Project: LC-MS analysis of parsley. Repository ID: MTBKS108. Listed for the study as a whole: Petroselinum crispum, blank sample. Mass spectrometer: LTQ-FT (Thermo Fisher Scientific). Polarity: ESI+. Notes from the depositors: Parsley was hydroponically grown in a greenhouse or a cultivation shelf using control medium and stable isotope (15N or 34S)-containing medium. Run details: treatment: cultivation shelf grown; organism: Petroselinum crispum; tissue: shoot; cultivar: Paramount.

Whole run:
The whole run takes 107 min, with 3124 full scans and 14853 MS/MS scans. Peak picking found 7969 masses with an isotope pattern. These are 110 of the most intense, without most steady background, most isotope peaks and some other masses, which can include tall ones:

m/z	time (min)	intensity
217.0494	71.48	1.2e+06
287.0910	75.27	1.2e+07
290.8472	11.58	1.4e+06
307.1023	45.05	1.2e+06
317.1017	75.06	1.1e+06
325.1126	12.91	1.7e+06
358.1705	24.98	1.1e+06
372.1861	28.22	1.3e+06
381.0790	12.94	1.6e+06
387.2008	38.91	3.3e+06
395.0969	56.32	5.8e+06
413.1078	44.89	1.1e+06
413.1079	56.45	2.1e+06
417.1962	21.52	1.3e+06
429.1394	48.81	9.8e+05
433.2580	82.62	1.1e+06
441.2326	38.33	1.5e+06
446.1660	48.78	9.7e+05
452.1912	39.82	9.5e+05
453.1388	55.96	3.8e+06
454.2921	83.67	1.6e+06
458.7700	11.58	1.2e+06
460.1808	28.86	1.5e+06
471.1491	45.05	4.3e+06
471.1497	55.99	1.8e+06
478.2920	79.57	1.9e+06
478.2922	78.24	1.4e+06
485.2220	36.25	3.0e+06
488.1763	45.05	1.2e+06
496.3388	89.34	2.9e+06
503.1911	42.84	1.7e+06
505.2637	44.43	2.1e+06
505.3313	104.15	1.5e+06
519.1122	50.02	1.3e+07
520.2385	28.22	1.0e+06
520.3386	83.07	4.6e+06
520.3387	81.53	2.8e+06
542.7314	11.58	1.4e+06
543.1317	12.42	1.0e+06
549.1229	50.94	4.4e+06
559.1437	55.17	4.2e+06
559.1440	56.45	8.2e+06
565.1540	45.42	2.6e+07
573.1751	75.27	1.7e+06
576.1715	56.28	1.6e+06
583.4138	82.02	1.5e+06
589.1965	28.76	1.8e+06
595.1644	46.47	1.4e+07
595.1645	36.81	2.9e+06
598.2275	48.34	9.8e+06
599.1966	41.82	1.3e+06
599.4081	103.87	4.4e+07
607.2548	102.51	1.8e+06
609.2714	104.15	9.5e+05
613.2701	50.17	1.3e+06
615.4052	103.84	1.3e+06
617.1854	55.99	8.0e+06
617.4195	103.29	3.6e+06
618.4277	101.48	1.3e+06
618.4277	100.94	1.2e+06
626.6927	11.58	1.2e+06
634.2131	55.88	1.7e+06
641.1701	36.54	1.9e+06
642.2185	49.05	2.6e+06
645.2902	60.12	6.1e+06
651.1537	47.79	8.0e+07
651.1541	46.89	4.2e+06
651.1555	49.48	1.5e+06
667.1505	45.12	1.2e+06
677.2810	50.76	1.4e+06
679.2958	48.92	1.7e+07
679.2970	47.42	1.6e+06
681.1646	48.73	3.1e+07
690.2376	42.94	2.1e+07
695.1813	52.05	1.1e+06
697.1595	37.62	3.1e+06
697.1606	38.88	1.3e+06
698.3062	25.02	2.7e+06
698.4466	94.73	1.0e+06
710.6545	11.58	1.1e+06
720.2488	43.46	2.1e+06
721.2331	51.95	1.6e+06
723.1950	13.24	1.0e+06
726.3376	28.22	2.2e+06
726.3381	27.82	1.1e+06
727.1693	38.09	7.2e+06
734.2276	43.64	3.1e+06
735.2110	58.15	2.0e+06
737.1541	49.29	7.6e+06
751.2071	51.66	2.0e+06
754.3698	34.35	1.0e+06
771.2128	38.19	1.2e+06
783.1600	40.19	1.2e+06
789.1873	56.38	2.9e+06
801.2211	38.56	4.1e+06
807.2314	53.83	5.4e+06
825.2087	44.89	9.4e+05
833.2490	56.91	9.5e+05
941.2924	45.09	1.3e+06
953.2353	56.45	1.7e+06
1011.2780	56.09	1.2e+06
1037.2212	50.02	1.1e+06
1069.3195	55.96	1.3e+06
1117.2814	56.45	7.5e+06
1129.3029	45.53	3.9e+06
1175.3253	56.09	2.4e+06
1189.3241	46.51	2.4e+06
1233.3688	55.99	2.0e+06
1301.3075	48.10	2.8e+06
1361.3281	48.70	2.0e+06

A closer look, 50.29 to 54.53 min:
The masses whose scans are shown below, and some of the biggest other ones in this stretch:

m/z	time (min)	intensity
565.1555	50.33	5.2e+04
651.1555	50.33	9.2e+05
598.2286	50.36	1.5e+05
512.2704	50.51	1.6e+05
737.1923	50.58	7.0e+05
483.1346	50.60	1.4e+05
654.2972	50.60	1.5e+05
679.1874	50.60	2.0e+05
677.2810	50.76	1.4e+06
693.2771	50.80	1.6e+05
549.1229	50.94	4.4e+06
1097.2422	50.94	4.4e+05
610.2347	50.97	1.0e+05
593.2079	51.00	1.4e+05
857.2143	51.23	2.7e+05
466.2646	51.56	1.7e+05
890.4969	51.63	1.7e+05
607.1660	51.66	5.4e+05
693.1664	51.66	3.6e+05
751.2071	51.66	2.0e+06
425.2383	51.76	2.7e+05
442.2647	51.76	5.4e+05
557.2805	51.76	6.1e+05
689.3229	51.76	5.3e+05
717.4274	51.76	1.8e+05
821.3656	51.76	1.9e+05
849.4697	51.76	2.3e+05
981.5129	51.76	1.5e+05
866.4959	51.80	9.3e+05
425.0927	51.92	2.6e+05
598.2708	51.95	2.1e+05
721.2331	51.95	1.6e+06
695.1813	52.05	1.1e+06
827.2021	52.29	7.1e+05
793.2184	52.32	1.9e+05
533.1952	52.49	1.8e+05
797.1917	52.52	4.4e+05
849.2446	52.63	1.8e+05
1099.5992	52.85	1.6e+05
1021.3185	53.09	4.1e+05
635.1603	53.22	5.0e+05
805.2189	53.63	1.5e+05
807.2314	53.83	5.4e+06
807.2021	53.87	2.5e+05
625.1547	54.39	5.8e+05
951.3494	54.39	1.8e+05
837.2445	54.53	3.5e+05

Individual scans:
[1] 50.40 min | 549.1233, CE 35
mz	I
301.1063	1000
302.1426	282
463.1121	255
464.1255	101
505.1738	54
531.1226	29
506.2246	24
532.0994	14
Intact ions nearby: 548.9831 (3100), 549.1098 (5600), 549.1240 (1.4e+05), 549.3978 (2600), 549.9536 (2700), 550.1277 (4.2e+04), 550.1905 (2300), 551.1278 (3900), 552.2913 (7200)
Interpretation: Ranked ion formulas (unconfirmed): C17H29N2O16S+ 0.24.

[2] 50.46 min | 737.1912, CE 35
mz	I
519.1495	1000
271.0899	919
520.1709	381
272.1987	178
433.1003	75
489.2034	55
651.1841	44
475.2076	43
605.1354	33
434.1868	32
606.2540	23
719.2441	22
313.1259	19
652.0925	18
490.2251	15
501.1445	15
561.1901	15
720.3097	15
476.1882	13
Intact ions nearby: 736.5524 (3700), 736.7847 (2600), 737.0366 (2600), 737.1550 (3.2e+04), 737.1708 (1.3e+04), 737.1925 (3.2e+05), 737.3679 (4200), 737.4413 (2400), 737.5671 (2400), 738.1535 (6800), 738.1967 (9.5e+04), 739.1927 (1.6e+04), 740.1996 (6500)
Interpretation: Ranked ion formulas (unconfirmed): C38H33N4O10S+ 0.10.

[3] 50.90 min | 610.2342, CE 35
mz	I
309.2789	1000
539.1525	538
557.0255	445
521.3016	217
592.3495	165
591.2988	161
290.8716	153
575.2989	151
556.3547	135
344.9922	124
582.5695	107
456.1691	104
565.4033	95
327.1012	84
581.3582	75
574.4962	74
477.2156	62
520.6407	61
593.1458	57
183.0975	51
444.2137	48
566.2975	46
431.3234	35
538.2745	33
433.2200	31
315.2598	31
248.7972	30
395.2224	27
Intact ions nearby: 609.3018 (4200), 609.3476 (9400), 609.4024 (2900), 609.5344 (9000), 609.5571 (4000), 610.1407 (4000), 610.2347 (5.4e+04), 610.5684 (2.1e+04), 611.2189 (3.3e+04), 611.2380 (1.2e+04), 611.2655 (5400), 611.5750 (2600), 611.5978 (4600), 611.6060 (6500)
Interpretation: Tentative composition C25H40NO16+.

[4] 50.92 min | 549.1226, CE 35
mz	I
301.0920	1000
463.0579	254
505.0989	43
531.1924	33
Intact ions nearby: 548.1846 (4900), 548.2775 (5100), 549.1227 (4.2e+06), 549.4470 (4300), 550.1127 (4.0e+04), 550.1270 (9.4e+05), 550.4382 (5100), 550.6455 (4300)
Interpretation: Tentative composition C25H25O14+. A better scan would help confirm this. Confidence 0.83.
Possible structures (probability):
- Peonidin 3-(6''-malonyl-glucoside), COc1cc(-c2[o+]c3cc(O)cc(O)c3cc2OC2OC(COC(=O)CC(=O)O)C(O)C(O)C2O)ccc1O as [M]+ 0.08
- COc1c(OC2OC(COC(=O)CC(=O)O)C(O)C(O)C2O)cc2oc(-c3ccc(O)cc3)cc(=O)c2c1O as [M+H]+ 0.04
- Luteolin 4'-methyl ether 7-(6''-malonylglucoside), COc1ccc(-c2cc(=O)c3c(O)cc(OC4OC(COC(=O)CC(=O)O)C(O)C(O)C4O)cc3o2)cc1O as [M+H]+ 0.04
- Chrysoeriol 7-O-(6''-malonyl-glucoside), COc1cc(-c2cc(=O)c3c(O)cc(OC4OC(COC(=O)CC(=O)O)C(O)C(O)C4O)cc3o2)ccc1O as [M+H]+ 0.04
- something else 0.80
Peak formulas, by exact mass:
- 505.0989 C23H21O13+ loss of C2H4O
- 301.0920 C13H17O8+

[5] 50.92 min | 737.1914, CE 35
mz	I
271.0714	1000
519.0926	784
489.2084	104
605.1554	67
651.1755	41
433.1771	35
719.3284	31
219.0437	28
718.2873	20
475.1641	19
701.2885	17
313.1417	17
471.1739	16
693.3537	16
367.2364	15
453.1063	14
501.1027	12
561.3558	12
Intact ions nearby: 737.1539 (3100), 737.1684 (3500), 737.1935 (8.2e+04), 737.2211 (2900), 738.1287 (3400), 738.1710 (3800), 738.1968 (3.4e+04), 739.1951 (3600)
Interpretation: Ranked ion formulas (unconfirmed): C38H33N4O10S+ 0.10.

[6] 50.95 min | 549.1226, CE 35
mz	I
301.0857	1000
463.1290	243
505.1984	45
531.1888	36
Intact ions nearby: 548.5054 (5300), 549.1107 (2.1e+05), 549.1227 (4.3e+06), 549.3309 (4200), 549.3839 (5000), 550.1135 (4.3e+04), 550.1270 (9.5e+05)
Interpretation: Tentative composition C25H25O14+. A better scan would help confirm this. Confidence 0.83.
Possible structures (probability):
- Peonidin 3-(6''-malonyl-glucoside), COc1cc(-c2[o+]c3cc(O)cc(O)c3cc2OC2OC(COC(=O)CC(=O)O)C(O)C(O)C2O)ccc1O as [M]+ 0.08
- COc1c(OC2OC(COC(=O)CC(=O)O)C(O)C(O)C2O)cc2oc(-c3ccc(O)cc3)cc(=O)c2c1O as [M+H]+ 0.04
- Luteolin 4'-methyl ether 7-(6''-malonylglucoside), COc1ccc(-c2cc(=O)c3c(O)cc(OC4OC(COC(=O)CC(=O)O)C(O)C(O)C4O)cc3o2)cc1O as [M+H]+ 0.04
- Chrysoeriol 7-O-(6''-malonyl-glucoside), COc1cc(-c2cc(=O)c3c(O)cc(OC4OC(COC(=O)CC(=O)O)C(O)C(O)C4O)cc3o2)ccc1O as [M+H]+ 0.04
- something else 0.80
Peak formulas, by exact mass:
- 301.0857 C20H13O3+

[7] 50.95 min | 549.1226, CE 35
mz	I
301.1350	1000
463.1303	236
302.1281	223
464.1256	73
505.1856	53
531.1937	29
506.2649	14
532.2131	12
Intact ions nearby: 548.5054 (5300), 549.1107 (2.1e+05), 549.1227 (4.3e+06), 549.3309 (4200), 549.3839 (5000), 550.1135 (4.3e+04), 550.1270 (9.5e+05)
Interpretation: Tentative composition C25H25O14+. A better scan would help confirm this. Some main peaks are unassigned, so the spectrum may be mixed.

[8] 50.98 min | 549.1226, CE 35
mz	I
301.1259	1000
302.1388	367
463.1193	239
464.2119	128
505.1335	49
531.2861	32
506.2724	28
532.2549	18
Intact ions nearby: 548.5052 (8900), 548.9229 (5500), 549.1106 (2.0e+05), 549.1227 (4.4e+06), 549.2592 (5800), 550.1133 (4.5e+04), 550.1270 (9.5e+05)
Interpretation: Tentative composition C25H25O14+. A better scan would help confirm this.

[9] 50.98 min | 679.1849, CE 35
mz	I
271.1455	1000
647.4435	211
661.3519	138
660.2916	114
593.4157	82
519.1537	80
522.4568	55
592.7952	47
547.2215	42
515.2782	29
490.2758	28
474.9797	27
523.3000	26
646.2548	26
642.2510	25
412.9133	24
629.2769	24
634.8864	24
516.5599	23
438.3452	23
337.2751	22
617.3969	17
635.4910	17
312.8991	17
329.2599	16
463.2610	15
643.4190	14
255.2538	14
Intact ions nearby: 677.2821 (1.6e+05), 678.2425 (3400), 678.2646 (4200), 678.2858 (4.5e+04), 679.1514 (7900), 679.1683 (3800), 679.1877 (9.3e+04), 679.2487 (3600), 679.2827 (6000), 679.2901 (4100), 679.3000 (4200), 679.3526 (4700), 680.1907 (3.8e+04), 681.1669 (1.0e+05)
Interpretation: Tentative composition C29H36NaO17+. Confidence 0.57.

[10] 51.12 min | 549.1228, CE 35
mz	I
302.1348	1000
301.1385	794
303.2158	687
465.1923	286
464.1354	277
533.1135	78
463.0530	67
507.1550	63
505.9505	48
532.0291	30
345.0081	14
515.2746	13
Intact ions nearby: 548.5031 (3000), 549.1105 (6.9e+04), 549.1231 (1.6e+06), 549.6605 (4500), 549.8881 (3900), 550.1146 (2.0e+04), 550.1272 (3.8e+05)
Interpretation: Tentative composition C25H25O14+. A better scan would help confirm this. Some main peaks are unassigned, so the spectrum may be mixed.

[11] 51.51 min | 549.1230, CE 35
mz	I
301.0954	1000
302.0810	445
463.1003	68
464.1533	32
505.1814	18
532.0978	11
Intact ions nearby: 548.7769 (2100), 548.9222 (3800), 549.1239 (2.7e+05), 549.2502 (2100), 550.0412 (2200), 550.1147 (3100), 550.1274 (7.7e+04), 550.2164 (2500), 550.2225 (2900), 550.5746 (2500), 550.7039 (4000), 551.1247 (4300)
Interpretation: Ranked ion formulas (unconfirmed): C19H26N4O13P+ 0.12.

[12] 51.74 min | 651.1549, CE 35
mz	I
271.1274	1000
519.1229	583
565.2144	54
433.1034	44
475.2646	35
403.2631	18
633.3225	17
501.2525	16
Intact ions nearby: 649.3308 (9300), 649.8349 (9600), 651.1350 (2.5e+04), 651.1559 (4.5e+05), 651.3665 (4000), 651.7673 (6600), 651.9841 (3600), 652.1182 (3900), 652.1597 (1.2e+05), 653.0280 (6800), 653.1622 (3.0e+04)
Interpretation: The ion is C29H31O17+. A better scan would help confirm this. Some main peaks are unassigned, so the spectrum may be mixed.

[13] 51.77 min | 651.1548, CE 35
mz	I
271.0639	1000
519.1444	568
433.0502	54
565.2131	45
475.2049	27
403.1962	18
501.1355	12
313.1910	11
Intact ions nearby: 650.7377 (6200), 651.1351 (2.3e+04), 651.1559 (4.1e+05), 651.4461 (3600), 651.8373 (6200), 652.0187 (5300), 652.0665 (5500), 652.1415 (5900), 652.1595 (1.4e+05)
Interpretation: The ion is C29H31O17+. A better scan would help confirm this.

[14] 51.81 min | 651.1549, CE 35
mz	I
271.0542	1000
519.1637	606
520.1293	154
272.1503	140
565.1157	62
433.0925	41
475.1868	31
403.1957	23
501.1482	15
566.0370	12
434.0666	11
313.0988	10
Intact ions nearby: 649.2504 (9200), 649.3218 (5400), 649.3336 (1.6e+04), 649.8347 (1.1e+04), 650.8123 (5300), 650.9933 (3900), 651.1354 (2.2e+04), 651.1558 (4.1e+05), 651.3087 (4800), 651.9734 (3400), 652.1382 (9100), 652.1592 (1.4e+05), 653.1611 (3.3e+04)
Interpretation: The ion is C29H31O17+. A better scan would help confirm this. Confidence 0.98.

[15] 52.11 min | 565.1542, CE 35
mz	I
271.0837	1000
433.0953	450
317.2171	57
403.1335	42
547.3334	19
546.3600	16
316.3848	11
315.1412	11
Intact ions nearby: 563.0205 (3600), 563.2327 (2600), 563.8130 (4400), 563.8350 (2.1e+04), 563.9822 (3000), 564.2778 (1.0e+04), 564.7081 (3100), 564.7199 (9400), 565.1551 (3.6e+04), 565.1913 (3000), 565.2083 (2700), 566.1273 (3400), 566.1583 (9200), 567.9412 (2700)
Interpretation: Ranked ion formulas (unconfirmed): C20H30N4O13P+ 0.15.

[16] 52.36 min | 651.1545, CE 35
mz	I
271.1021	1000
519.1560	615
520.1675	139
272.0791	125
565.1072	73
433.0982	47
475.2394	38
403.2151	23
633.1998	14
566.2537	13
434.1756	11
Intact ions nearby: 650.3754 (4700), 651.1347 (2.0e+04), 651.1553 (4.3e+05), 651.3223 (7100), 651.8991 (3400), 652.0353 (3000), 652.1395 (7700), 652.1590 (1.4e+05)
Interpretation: Ranked ion formulas (unconfirmed): C23H32N4O16P+ 0.19.

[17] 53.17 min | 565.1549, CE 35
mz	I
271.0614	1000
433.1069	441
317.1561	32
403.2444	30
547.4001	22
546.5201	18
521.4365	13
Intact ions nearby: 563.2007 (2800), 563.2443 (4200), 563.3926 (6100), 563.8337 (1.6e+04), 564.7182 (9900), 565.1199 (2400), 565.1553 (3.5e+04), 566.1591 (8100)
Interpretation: [M+H]+ of C26H28O14; a weak lead is Apiin, O=c1cc(-c2ccc(O)cc2)oc2cc(OC3OC(CO)C(O)C(O)C3OC3OCC(O)(CO)C3O)cc(O)c12 or something close to it. Confidence 0.65.
Possible structures for C26H28O14 [M+H]+ (probability):
- Apiin, O=c1cc(-c2ccc(O)cc2)oc2cc(OC3OC(CO)C(O)C(O)C3OC3OCC(O)(CO)C3O)cc(O)c12 0.47
- something else 0.53
Peak formulas, by exact mass:
- 271.0614 C15H11O5+

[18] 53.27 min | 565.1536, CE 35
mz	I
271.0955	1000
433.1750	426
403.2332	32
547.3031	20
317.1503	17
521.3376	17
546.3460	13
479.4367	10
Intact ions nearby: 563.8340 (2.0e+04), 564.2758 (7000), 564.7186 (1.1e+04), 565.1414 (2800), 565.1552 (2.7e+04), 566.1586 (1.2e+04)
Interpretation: [M+H]+ of C26H28O14; a weak lead is Apiin, O=c1cc(-c2ccc(O)cc2)oc2cc(OC3OC(CO)C(O)C(O)C3OC3OCC(O)(CO)C3O)cc(O)c12 or something close to it. A better scan would help confirm this. Confidence 0.61.
Possible structures for C26H28O14 [M+H]+ (probability):
- Apiin, O=c1cc(-c2ccc(O)cc2)oc2cc(OC3OC(CO)C(O)C(O)C3OC3OCC(O)(CO)C3O)cc(O)c12 0.42
- something else 0.58
Peak formulas, by exact mass:
- 271.0955 C16H15O4+

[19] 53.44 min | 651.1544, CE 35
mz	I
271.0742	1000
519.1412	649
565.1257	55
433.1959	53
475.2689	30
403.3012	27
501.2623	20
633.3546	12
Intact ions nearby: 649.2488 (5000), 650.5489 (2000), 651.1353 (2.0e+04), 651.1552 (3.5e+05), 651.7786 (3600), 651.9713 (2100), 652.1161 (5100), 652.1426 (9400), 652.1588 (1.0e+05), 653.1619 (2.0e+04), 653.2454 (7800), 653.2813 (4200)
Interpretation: Ranked ion formulas (unconfirmed): C23H32N4O16P+ 0.20.

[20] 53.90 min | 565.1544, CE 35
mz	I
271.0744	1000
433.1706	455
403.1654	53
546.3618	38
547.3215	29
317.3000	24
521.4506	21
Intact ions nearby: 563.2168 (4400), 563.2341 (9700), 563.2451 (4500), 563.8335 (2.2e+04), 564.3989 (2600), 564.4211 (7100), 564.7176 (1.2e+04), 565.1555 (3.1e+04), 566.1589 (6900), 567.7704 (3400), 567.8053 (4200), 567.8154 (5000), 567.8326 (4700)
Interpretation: Ranked ion formulas (unconfirmed): C20H30N4O13P+ 0.12.

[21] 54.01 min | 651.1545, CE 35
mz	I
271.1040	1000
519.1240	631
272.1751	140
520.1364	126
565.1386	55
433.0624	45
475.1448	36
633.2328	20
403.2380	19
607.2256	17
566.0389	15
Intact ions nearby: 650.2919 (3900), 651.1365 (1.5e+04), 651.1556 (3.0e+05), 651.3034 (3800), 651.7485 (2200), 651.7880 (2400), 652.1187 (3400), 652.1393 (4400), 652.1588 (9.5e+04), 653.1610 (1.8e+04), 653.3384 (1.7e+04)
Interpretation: Ranked ion formulas (unconfirmed): C23H32N4O16P+ 0.10.

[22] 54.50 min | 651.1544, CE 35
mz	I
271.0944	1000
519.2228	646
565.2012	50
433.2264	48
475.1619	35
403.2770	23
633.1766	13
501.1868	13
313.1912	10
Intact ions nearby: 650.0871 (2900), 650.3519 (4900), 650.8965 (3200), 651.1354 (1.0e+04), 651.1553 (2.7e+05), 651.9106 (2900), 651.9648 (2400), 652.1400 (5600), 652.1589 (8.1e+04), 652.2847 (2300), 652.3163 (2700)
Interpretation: The ion is C29H31O17+. A better scan would help confirm this.

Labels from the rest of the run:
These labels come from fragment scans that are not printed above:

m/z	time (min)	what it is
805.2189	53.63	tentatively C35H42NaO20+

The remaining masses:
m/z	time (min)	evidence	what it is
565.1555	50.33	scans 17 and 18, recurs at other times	tentatively Apiin or an isomer, C26H28O14 [M+H]+ (perhaps background, or a peak's tail)
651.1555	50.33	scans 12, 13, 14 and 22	probably C29H31O17+ (the spectrum may be mixed)
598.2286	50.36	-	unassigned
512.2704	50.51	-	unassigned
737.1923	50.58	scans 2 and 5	unassigned
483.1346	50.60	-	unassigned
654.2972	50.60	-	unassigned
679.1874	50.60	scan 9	tentatively C29H36NaO17+
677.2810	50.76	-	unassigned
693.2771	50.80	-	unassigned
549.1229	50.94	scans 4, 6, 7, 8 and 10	tentatively C25H25O14+
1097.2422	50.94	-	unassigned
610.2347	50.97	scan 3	tentatively C25H40NO16+
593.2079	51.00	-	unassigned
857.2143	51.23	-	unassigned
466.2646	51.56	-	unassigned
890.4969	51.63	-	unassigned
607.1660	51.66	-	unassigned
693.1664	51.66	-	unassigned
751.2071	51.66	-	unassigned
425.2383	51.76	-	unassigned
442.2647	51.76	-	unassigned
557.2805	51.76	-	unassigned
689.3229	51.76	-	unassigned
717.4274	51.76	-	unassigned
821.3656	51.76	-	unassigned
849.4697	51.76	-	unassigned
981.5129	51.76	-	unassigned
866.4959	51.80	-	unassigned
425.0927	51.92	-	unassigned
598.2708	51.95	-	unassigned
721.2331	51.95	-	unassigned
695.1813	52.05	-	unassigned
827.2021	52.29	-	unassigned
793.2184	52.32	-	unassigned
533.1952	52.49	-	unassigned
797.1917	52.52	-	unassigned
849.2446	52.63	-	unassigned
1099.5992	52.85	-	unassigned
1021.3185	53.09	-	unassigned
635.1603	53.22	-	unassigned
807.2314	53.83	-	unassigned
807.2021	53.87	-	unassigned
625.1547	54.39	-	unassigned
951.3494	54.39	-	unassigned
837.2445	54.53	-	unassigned